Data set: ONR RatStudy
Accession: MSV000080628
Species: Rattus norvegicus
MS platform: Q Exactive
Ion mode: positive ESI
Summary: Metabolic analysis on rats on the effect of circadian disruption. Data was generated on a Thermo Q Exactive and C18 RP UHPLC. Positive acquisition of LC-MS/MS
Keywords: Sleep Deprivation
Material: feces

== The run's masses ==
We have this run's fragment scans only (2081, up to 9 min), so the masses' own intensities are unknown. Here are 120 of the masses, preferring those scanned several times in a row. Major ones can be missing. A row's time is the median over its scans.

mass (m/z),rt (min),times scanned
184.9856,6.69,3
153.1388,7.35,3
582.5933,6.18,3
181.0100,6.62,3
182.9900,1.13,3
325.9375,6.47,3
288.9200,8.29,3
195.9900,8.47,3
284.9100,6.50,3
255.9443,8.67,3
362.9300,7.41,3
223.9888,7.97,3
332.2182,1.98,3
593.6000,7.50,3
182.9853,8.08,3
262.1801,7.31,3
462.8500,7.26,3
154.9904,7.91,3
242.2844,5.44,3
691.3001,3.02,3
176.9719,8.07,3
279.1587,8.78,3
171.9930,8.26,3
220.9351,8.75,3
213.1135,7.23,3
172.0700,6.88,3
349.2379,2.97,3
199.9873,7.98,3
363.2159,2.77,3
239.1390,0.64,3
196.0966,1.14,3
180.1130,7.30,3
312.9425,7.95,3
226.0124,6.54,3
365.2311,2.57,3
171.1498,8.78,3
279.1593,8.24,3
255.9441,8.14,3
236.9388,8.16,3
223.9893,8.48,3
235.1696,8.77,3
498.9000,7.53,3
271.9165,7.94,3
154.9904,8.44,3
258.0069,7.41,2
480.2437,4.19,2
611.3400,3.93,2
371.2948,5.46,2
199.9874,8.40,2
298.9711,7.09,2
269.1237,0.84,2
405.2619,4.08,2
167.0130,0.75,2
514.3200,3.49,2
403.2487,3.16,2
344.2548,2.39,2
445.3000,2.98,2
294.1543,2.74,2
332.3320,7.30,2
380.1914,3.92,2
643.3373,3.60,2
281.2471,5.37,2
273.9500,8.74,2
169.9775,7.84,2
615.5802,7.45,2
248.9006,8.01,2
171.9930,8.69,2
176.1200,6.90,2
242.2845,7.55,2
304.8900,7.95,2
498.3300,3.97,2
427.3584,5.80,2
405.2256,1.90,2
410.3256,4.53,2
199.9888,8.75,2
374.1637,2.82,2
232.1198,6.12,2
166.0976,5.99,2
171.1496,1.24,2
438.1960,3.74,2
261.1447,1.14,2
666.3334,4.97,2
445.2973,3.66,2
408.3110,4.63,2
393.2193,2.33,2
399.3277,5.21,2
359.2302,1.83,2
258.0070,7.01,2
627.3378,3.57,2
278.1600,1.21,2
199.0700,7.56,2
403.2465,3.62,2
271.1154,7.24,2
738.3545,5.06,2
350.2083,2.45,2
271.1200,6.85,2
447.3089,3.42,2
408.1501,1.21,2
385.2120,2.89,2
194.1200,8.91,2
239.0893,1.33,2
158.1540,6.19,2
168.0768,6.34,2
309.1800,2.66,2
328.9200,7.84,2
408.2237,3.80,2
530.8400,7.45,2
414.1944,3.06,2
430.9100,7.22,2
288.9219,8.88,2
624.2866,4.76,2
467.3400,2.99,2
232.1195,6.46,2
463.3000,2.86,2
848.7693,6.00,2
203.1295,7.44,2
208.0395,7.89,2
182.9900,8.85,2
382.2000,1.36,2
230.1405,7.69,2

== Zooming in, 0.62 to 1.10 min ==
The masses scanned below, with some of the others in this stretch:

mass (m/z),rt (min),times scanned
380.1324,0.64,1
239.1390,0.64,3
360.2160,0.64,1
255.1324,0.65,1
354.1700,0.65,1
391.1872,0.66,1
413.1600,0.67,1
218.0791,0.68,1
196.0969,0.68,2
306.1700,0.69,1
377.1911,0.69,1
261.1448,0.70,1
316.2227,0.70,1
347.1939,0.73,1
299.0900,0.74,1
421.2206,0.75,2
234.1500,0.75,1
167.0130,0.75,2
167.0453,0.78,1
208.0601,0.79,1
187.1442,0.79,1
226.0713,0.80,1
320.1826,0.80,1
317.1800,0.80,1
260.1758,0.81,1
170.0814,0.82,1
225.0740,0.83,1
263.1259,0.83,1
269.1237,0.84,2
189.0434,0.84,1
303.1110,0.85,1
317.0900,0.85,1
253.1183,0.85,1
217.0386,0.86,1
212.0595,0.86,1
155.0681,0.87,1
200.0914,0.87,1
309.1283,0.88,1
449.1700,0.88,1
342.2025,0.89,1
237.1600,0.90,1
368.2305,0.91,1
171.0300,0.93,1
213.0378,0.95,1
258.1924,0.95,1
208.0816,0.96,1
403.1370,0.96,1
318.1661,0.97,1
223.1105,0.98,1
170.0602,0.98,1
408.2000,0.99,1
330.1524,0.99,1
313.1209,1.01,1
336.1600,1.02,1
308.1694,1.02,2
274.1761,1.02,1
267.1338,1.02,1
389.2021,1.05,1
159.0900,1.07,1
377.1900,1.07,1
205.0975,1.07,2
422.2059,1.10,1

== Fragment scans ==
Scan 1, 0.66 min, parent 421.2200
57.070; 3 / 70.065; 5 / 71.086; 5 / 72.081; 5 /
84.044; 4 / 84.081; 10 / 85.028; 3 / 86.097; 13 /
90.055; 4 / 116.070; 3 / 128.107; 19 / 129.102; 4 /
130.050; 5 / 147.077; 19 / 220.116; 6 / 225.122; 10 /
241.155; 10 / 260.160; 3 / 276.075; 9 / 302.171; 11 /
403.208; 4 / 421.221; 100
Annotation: Mass differences fit H2O to 403.208, C6H12O6 to 241.155. Small ions: 130.050 C5H8NO3+, 128.107 C7H14NO+, 116.070 C5H10NO2+, 90.055 C3H8NO2+, 86.097 C5H12N+, 85.028 C4H5O2+, 84.081 C5H10N+, 84.044 C4H6NO+, 72.081 C4H10N+, 71.086 C5H11+, 70.065 C4H8N+, 57.070 C4H9+. Often a marker: 86.097 (leucine or isoleucine immonium), 84.081 (lysine or pipecolate immonium), 84.044 (glutamate or glutamine fragment); isomers are possible. No confident formula. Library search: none.

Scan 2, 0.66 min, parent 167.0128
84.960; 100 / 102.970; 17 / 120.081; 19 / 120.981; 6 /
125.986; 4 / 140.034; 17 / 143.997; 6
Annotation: Probably not a sample metabolite as such: calcium adduct ion, CaC5H7N2O2+.

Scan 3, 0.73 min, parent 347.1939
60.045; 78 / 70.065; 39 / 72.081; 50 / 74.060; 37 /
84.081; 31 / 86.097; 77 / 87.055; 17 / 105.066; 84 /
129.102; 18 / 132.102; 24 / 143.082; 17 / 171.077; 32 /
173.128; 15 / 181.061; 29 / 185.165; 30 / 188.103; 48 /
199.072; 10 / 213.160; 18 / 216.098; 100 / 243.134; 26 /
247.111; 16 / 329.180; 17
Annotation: [M+H]+ of C14H26N4O6; a weak lead is Ser-Gln-Ile, CCC(C)C(NC(=O)C(CCC(N)=O)NC(=O)C(N)CO)C(=O)O or something close to it. Likely class: Carboxylic acids and derivatives.
Fragment ions:
- 60.045 = C2H6NO+
- 70.065 = C4H8N+
- 72.081 = C4H10N+
- 74.060 = C3H8NO+
- 84.081 = C5H10N+
- 86.097 = C5H12N+
- 87.055 = C3H7N2O+
- 105.066 = C3H9N2O2+
- 129.102 = C6H13N2O+
- 132.102 = C6H14NO2+
- 143.082 = C6H11N2O2+
- 171.077 = C7H11N2O3+
- 173.128 = C8H17N2O2+
- 181.061 = C8H9N2O3+
- 185.165 = C10H21N2O+
- 188.103 = C7H14N3O3+
- 199.072 = C8H11N2O4+
- 213.160 = C11H21N2O2+
- 216.098 = C8H14N3O4+
- 243.134 = C11H19N2O4+
- 329.180 = C14H25N4O5+ loss of H2O
Chance of each structure for C14H26N4O6 [M+H]+:
- Ser-Gln-Ile, CCC(C)C(NC(=O)C(CCC(N)=O)NC(=O)C(N)CO)C(=O)O 0.13
- Ser-Gln-Leu, CC(C)CC(NC(=O)C(CCC(N)=O)NC(=O)C(N)CO)C(=O)O 0.10
- other 0.77

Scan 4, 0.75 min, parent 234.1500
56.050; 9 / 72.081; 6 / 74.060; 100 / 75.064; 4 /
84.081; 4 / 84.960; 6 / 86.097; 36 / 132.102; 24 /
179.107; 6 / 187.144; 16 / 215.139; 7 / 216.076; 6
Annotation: Small ions: 86.097 C5H12N+, 74.060 C3H8NO+, 72.081 C4H10N+, 56.050 C3H6N+. Often a marker: 86.097 (leucine or isoleucine immonium); isomers are possible. Candidate ion formulas, none certain: C14H20NO2+, score 0.31. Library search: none.

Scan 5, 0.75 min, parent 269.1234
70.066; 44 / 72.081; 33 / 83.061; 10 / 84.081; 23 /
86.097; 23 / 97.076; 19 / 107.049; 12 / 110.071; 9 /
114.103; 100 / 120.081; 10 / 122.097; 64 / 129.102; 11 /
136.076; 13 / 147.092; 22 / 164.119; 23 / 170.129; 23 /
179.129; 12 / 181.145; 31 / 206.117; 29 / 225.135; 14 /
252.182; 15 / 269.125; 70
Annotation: Mass differences fit CO2 to 225.135. Small ions: 97.076 C5H9N2+, 86.097 C5H12N+, 84.081 C5H10N+, 83.061 C4H7N2+, 72.081 C4H10N+, 70.066 C4H8N+. Often a marker: 86.097 (leucine or isoleucine immonium), 84.081 (lysine or pipecolate immonium), 70.066 (proline immonium); isomers are possible. Candidate ion formulas, none certain: C11H17N4O4+, score 0.09. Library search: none.

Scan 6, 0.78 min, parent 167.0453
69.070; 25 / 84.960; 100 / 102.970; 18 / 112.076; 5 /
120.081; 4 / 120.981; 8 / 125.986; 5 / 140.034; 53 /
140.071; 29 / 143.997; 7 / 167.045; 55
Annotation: Ion C7H7N2O3+, likely [M+H]+ of C7H6N2O3; structure open. Some main peaks are unassigned, so the spectrum may be mixed.

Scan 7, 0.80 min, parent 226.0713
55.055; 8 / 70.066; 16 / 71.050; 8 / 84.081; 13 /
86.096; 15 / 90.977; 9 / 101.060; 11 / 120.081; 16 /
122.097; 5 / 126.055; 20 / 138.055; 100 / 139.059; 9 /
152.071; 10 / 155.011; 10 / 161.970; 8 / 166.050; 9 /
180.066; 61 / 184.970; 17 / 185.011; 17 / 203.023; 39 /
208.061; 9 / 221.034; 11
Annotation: Ion formula C10H12NO5+; adduct and structure open.
Fragment ions:
- 55.055 = C4H7+
- 70.066 = C4H8N+
- 71.050 = C4H7O+
- 101.060 = C5H9O2+
- 120.081 = C8H10N+
- 126.055 = C6H8NO2+
- 138.055 = C7H8NO2+ loss of C3H4O3
- 152.071 = C8H10NO2+ loss of C2H2O3
- 166.050 = C8H8NO3+ loss of C2H4O2
- 180.066 = C9H10NO3+ loss of CH2O2
- 208.061 = C10H10NO4+ loss of H2O

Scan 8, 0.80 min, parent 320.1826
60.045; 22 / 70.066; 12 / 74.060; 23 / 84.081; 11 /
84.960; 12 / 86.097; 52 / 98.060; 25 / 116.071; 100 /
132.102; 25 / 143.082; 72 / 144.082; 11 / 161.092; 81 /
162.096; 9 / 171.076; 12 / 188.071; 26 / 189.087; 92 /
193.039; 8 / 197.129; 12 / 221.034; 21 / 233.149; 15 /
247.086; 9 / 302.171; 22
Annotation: Ion C13H26N3O6+, likely [M+H]+ of C13H25N3O6; structure open. Likely class: Carboxylic acids and derivatives.
Fragment ions:
- 60.045 = C2H6NO+
- 70.066 = C4H8N+
- 74.060 = C3H8NO+
- 84.081 = C5H10N+
- 86.097 = C5H12N+
- 98.060 = C5H8NO+
- 116.071 = C5H10NO2+
- 132.102 = C6H14NO2+
- 143.082 = C6H11N2O2+
- 161.092 = C6H13N2O3+
- 171.076 = C7H11N2O3+
- 188.071 = C11H10NO2+
- 189.087 = C7H13N2O4+
- 197.129 = C10H17N2O2+
- 233.149 = C10H21N2O4+ loss of C3H5NO2
- 302.171 = C13H24N3O5+ loss of H2O
Chance of each structure for C13H25N3O6 [M+H]+:
- Ser-Thr-Ile, CCC(C)C(NC(=O)C(NC(=O)C(N)CO)C(C)O)C(=O)O 0.10
- Ser-Thr-Leu, CC(C)CC(NC(=O)C(NC(=O)C(N)CO)C(C)O)C(=O)O 0.10
- other 0.80

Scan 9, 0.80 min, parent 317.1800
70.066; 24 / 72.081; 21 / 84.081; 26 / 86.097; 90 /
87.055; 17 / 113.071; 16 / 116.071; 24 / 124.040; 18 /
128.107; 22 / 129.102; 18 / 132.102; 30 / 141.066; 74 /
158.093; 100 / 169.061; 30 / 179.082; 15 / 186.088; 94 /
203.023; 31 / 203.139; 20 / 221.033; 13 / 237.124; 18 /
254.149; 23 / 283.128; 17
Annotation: Ion C13H25N4O5+, likely [M+H]+ of C13H24N4O5; structure open. Likely class: Polypeptides.
Fragment ions:
- 70.066 = C4H8N+
- 72.081 = C4H10N+
- 84.081 = C5H10N+
- 86.097 = C5H12N+
- 87.055 = C3H7N2O+
- 113.071 = C5H9N2O+
- 116.071 = C5H10NO2+
- 124.040 = C6H6NO2+
- 128.107 = C7H14NO+
- 129.102 = C6H13N2O+
- 132.102 = C6H14NO2+
- 141.066 = C6H9N2O2+
- 158.093 = C6H12N3O2+
- 169.061 = C7H9N2O3+
- 186.088 = C7H12N3O3+
- 203.139 = C9H19N2O3+
- 237.124 = C12H17N2O3+
- 254.149 = C12H20N3O3+ loss of CH5NO2
Chance of each structure for C13H24N4O5 [M+H]+:
- Asn-Ala-Ile, CCC(C)C(NC(=O)C(C)NC(=O)C(N)CC(N)=O)C(=O)O 0.11
- Asn-Ala-Leu, CC(C)CC(NC(=O)C(C)NC(=O)C(N)CC(N)=O)C(=O)O 0.11
- other 0.78

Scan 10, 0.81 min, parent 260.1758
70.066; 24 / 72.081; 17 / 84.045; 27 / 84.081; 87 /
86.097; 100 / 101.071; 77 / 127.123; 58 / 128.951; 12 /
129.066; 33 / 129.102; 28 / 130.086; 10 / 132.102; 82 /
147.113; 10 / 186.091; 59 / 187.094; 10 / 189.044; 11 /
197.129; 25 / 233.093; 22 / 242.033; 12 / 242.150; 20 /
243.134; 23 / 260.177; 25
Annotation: Small ions: 127.123 C7H15N2+, 101.071 C4H9N2O+, 86.097 C5H12N+, 84.081 C5H10N+, 84.045 C4H6NO+, 72.081 C4H10N+, 70.066 C4H8N+. Often a marker: 86.097 (leucine or isoleucine immonium), 84.081 (lysine or pipecolate immonium), 84.045 (glutamate or glutamine fragment); isomers are possible. No confident formula. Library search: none.

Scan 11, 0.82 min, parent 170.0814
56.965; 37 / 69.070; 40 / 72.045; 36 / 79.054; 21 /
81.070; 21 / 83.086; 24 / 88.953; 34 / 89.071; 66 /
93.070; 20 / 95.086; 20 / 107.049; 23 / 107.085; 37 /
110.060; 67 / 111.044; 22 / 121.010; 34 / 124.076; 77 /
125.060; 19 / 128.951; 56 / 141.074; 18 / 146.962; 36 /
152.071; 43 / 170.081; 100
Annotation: Ion formula C8H12NO3+; adduct and structure open.
Fragment ions:
- 69.070 = C5H9+
- 72.045 = C3H6NO+ loss of C5H6O2
- 79.054 = C6H7+ loss of C2H5NO3
- 81.070 = C6H9+ loss of C2H3NO3
- 83.086 = C6H11+ loss of C2HNO3
- 93.070 = C7H9+ loss of CH3NO3
- 95.086 = C7H11+ loss of CHNO3
- 107.049 = C7H7O+ loss of CH5NO2
- 110.060 = C6H8NO+ loss of C2H4O2
- 111.044 = C6H7O2+ loss of C2H5NO
- 124.076 = C7H10NO+ loss of CH2O2
- 125.060 = C7H9O2+ loss of CH3NO
- 152.071 = C8H10NO2+ loss of H2O
- 170.081 = C8H12NO3+ precursor

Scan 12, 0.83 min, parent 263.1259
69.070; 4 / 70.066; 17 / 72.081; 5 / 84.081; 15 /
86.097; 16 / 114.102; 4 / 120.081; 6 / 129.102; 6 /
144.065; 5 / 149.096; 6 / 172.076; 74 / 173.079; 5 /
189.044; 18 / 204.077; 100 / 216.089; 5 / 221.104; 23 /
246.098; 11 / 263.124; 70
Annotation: Small ions: 120.081 C8H10N+, 86.097 C5H12N+, 84.081 C5H10N+, 72.081 C4H10N+, 70.066 C4H8N+. Often a marker: 86.097 (leucine or isoleucine immonium), 84.081 (lysine or pipecolate immonium), 70.066 (proline immonium); isomers are possible. No confident formula. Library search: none.

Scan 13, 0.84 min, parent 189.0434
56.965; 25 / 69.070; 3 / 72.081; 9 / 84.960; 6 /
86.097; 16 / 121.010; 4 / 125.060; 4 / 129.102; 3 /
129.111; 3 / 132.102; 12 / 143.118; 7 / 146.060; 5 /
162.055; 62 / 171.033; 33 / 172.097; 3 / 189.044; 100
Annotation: Mass differences fit H2O to 171.033. Small ions: 72.081 C4H10N+. No confident formula. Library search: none.

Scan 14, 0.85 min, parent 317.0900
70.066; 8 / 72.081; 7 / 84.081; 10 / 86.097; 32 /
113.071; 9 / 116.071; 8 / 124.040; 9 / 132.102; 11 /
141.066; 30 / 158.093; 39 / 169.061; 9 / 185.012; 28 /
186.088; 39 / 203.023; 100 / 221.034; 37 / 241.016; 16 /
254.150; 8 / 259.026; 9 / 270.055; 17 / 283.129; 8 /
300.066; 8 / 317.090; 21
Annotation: Small ions: 141.066 C6H9N2O2+, 116.071 C5H10NO2+, 113.071 C5H9N2O+, 86.097 C5H12N+, 84.081 C5H10N+, 72.081 C4H10N+, 70.066 C4H8N+. Often a marker: 86.097 (leucine or isoleucine immonium); isomers are possible. Candidate ion formulas, none certain: C11H17N4O5S+, score 0.20. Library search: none.

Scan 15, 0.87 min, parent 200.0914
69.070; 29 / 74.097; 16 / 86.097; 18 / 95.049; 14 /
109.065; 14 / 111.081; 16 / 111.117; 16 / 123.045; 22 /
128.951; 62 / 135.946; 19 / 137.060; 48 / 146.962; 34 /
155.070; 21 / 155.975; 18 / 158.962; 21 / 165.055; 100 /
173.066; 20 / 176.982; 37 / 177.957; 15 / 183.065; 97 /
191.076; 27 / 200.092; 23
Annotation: Ion formula C9H14NO4+; adduct and structure open.
Fragment ions:
- 69.070 = C5H9+
- 95.049 = C6H7O+
- 109.065 = C7H9O+ loss of C2H5NO3
- 111.081 = C7H11O+ loss of C2H3NO3
- 123.045 = C7H7O2+ loss of C2H7NO2
- 137.060 = C8H9O2+ loss of CH5NO2
- 155.070 = C8H11O3+ loss of CH3NO
- 165.055 = C9H9O3+ loss of H2O + NH3
- 183.065 = C9H11O4+ loss of NH3
- 200.092 = C9H14NO4+ precursor

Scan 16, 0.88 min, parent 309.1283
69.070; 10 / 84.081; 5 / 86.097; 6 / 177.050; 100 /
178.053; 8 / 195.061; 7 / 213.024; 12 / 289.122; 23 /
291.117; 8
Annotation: Mass differences fit HF to 289.122. Small ions: 86.097 C5H12N+, 69.070 C5H9+. No confident formula. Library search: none.

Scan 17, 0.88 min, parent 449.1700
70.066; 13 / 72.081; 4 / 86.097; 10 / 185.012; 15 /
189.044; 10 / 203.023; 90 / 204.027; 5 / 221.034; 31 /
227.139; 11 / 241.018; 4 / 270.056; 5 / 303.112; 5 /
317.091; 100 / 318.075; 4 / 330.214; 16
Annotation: Small ions: 86.097 C5H12N+, 70.066 C4H8N+. No confident formula. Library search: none.

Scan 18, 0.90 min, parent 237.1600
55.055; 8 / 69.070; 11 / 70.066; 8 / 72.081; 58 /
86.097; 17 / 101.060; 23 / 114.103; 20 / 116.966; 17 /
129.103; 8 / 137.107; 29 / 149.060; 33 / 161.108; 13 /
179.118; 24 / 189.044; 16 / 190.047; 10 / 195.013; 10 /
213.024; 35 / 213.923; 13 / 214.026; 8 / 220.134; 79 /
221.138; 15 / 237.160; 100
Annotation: Ion formula C13H21N2O2+; adduct and structure open.
Fragment ions:
- 55.055 = C4H7+
- 69.070 = C5H9+
- 70.066 = C4H8N+
- 72.081 = C4H10N+
- 86.097 = C5H12N+
- 101.060 = C5H9O2+
- 129.103 = C6H13N2O+
- 137.107 = C8H13N2+
- 149.060 = C9H9O2+ loss of C4H12N2
- 161.108 = C10H13N2+ loss of C3H8O2
- 179.118 = C10H15N2O+ loss of C3H6O
- 220.134 = C13H18NO2+ loss of NH3
- 237.160 = C13H21N2O2+ precursor
Chance of each structure for C13H20N2O2 [M+H]+:
- N-(4-aminobutyl)-3-(4-hydroxyphenyl)propanimidic acid, NCCCCNC(=O)CCc1ccc(O)cc1 0.14
- methyl 4-[(4-aminobutylamino)methyl]benzoate, COC(=O)c1ccc(CNCCCCN)cc1 0.11
- NCCCCNC(=O)CCc1cccc(O)c1 (in silico) 0.03
- other 0.72

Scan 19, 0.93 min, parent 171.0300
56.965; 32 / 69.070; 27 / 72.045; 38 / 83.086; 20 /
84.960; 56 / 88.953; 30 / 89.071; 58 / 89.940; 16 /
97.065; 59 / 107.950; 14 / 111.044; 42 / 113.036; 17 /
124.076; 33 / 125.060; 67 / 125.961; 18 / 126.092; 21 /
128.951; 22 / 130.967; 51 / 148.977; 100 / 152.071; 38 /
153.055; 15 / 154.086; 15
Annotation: No confident formula. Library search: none.

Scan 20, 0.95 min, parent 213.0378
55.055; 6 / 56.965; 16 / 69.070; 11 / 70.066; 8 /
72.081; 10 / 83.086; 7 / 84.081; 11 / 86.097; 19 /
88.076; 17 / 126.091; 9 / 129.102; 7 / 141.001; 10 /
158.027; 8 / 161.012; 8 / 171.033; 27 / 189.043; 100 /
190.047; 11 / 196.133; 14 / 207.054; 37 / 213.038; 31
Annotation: Small ions: 55.055 C4H7+. No confident formula. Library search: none.

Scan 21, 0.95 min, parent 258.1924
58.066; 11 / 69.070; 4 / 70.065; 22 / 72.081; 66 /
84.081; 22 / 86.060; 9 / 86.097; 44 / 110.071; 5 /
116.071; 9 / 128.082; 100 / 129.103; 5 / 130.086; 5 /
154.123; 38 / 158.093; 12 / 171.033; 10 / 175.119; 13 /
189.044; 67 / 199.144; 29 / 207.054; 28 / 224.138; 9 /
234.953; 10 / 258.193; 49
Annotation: Ion C11H24N5O2+, likely [M+H]+ of C11H23N5O2; structure open. Likely class: Carboxylic acids and derivatives.
Fragment ions:
- 58.066 = C3H8N+
- 69.070 = C5H9+
- 70.065 = C4H8N+
- 72.081 = C4H10N+
- 84.081 = C5H10N+
- 86.060 = C4H8NO+
- 86.097 = C5H12N+
- 110.071 = C5H8N3+
- 116.071 = C5H10NO2+
- 128.082 = C5H10N3O+
- 129.103 = C6H13N2O+
- 154.123 = C9H16NO+
- 158.093 = C6H12N3O2+
- 175.119 = C6H15N4O2+ loss of C5H9N
- 199.144 = C10H19N2O2+ loss of CH5N3
- 258.193 = C11H24N5O2+ precursor
Chance of each structure for C11H23N5O2 [M+H]+:
- CC(C)CC(NC(=O)CCCN=C(N)N)C(N)=O (in silico) 0.08
- CCC(C)C(NC(=O)CCCN=C(N)N)C(N)=O (in silico) 0.07
- other 0.85

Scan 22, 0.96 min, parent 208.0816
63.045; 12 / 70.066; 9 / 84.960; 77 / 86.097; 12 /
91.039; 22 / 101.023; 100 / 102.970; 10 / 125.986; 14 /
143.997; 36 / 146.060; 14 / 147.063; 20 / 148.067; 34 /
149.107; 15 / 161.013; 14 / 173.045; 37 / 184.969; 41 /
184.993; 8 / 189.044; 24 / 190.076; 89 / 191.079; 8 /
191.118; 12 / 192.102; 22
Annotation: Ion formula probably C7H14NO6+. Some main peaks are unassigned, so the spectrum may be mixed.

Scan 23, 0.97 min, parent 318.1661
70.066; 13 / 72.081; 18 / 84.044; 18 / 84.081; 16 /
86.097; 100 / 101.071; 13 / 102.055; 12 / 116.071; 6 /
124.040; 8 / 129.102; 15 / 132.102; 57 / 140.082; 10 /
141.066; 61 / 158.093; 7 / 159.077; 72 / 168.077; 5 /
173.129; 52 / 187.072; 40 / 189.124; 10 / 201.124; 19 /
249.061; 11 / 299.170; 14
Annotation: Ion C13H24N3O6+, likely [M+H]+ of C13H23N3O6; structure open.
Fragment ions:
- 70.066 = C4H8N+
- 72.081 = C4H10N+
- 84.044 = C4H6NO+
- 84.081 = C5H10N+
- 86.097 = C5H12N+
- 101.071 = C4H9N2O+
- 102.055 = C4H8NO2+
- 116.071 = C5H10NO2+
- 124.040 = C6H6NO2+
- 129.102 = C6H13N2O+
- 132.102 = C6H14NO2+
- 140.082 = C6H10N3O+
- 141.066 = C6H9N2O2+
- 158.093 = C6H12N3O2+
- 159.077 = C6H11N2O3+
- 168.077 = C7H10N3O2+
- 173.129 = C8H17N2O2+
- 187.072 = C7H11N2O4+
- 189.124 = C8H17N2O3+
- 201.124 = C9H17N2O3+

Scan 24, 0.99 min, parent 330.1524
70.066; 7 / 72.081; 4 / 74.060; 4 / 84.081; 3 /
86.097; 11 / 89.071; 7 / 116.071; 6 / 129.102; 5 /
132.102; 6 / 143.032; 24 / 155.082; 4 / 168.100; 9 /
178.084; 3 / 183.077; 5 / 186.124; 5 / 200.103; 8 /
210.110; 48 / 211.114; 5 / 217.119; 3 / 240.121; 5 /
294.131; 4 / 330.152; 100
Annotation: Ion formula probably C13H25NNaO7+.
Fragment ions:
- 70.066 = C4H8N+
- 72.081 = C4H10N+
- 74.060 = C3H8NO+
- 84.081 = C5H10N+
- 86.097 = C5H12N+
- 116.071 = C5H10NO2+
- 132.102 = C6H14NO2+
- 143.032 = C4H8NaO4+
- 168.100 = C7H15NNaO2+
- 178.084 = C8H13NNaO2+
- 210.110 = C9H17NNaO3+
- 240.121 = C10H19NNaO4+ loss of C3H6O3
- 330.152 = C13H25NNaO7+ precursor

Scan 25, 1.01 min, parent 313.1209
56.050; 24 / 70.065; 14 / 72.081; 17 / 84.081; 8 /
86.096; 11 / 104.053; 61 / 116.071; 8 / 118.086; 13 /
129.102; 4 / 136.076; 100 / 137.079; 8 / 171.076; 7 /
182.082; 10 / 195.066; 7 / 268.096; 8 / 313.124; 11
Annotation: Ion C14H21N2O4S+, likely [M+H]+ of C14H20N2O4S; structure open. Likely class: Carboxylic acids and derivatives.
Fragment ions:
- 56.050 = C3H6N+
- 70.065 = C4H8N+
- 72.081 = C4H10N+
- 84.081 = C5H10N+
- 86.096 = C5H12N+
- 104.053 = C4H10NS+
- 116.071 = C5H10NO2+
- 118.086 = C5H12NO2+
- 129.102 = C6H13N2O+
- 136.076 = C8H10NO+
- 171.076 = C7H11N2O3+
- 182.082 = C9H12NO3+
- 195.066 = C10H11O4+
- 313.124 = C14H21N2O4S+ precursor
Chance of each structure for C14H20N2O4S [M+H]+:
- Tyr-Met, CSCCC(NC(=O)C(N)Cc1ccc(O)cc1)C(=O)O 0.09
- Methionyl-tyrosine, CSCCC(N)C(=O)NC(Cc1ccc(O)cc1)C(=O)O 0.09
- other 0.82

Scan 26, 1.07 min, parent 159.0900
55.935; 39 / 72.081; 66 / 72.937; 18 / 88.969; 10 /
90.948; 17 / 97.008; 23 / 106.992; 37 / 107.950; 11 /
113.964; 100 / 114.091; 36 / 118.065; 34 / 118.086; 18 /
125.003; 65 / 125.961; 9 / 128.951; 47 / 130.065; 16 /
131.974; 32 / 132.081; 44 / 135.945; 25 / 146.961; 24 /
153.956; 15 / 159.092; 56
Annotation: Small ions: 132.081 C9H10N+, 130.065 C9H8N+, 118.086 C5H12NO2+, 118.065 C8H8N+. Often a marker: 130.065 (indole methylene); isomers are possible. No confident formula. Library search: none.

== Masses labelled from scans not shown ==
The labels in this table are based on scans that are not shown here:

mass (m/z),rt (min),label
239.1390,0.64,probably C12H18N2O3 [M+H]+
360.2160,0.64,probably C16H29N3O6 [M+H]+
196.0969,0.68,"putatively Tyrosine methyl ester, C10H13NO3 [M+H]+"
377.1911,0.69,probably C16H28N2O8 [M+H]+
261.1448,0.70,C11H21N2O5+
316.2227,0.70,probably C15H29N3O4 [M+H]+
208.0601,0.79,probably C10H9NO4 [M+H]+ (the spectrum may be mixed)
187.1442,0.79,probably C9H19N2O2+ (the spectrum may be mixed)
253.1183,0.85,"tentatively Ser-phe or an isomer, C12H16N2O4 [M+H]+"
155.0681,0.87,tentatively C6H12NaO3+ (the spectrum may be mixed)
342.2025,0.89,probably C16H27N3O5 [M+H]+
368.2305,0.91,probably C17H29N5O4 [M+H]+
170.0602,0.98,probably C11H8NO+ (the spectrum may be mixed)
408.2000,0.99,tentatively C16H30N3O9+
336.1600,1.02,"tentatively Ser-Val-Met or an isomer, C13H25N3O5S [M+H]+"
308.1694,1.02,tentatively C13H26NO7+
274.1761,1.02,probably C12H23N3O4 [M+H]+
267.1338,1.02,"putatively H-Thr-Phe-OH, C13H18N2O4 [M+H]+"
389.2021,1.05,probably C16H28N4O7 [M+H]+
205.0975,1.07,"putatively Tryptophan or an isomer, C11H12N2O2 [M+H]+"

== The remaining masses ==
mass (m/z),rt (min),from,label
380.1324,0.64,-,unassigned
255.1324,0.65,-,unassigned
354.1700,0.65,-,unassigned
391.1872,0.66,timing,probably [2M+H]+ of the molecule that gives 196.0969 (putatively Tyrosine methyl ester)
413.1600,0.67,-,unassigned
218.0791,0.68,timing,probably [M+Na]+ of the molecule that gives 196.0969 (putatively Tyrosine methyl ester)
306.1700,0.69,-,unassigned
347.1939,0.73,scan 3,"tentatively Ser-Gln-Ile or an isomer, C14H26N4O6 [M+H]+"
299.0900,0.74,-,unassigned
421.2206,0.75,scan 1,unassigned
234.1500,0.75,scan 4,unassigned
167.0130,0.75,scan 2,probably a calcium adduct ion
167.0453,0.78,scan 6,probably C7H6N2O3 [M+H]+ (the spectrum may be mixed)
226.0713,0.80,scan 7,C10H12NO5+
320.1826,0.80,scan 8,probably C13H25N3O6 [M+H]+
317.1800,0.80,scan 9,probably C13H24N4O5 [M+H]+
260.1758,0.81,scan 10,unassigned
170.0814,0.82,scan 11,C8H12NO3+
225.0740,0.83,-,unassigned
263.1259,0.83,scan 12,unassigned
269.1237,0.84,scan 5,unassigned
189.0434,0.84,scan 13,unassigned
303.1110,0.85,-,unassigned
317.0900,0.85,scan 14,unassigned
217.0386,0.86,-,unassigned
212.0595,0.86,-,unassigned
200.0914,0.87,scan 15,C9H14NO4+
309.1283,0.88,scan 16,unassigned
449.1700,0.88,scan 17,unassigned
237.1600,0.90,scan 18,C13H21N2O2+
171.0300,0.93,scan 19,unassigned
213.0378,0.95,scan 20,unassigned
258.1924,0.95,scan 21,probably C11H23N5O2 [M+H]+
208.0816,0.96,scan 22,tentatively C7H14NO6+ (the spectrum may be mixed)
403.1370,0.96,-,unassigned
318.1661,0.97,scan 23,probably C13H23N3O6 [M+H]+
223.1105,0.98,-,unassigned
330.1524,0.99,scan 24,tentatively C13H25NNaO7+
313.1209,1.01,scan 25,probably C14H20N2O4S [M+H]+
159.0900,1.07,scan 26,unassigned
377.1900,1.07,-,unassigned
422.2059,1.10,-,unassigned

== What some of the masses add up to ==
- At 0.68 min, 3 masses probably come from one molecule, putatively Tyrosine methyl ester (C10H13NO3): 196.0969 [M+H]+, 218.0791 [M+Na]+ and 391.1872 [2M+H]+.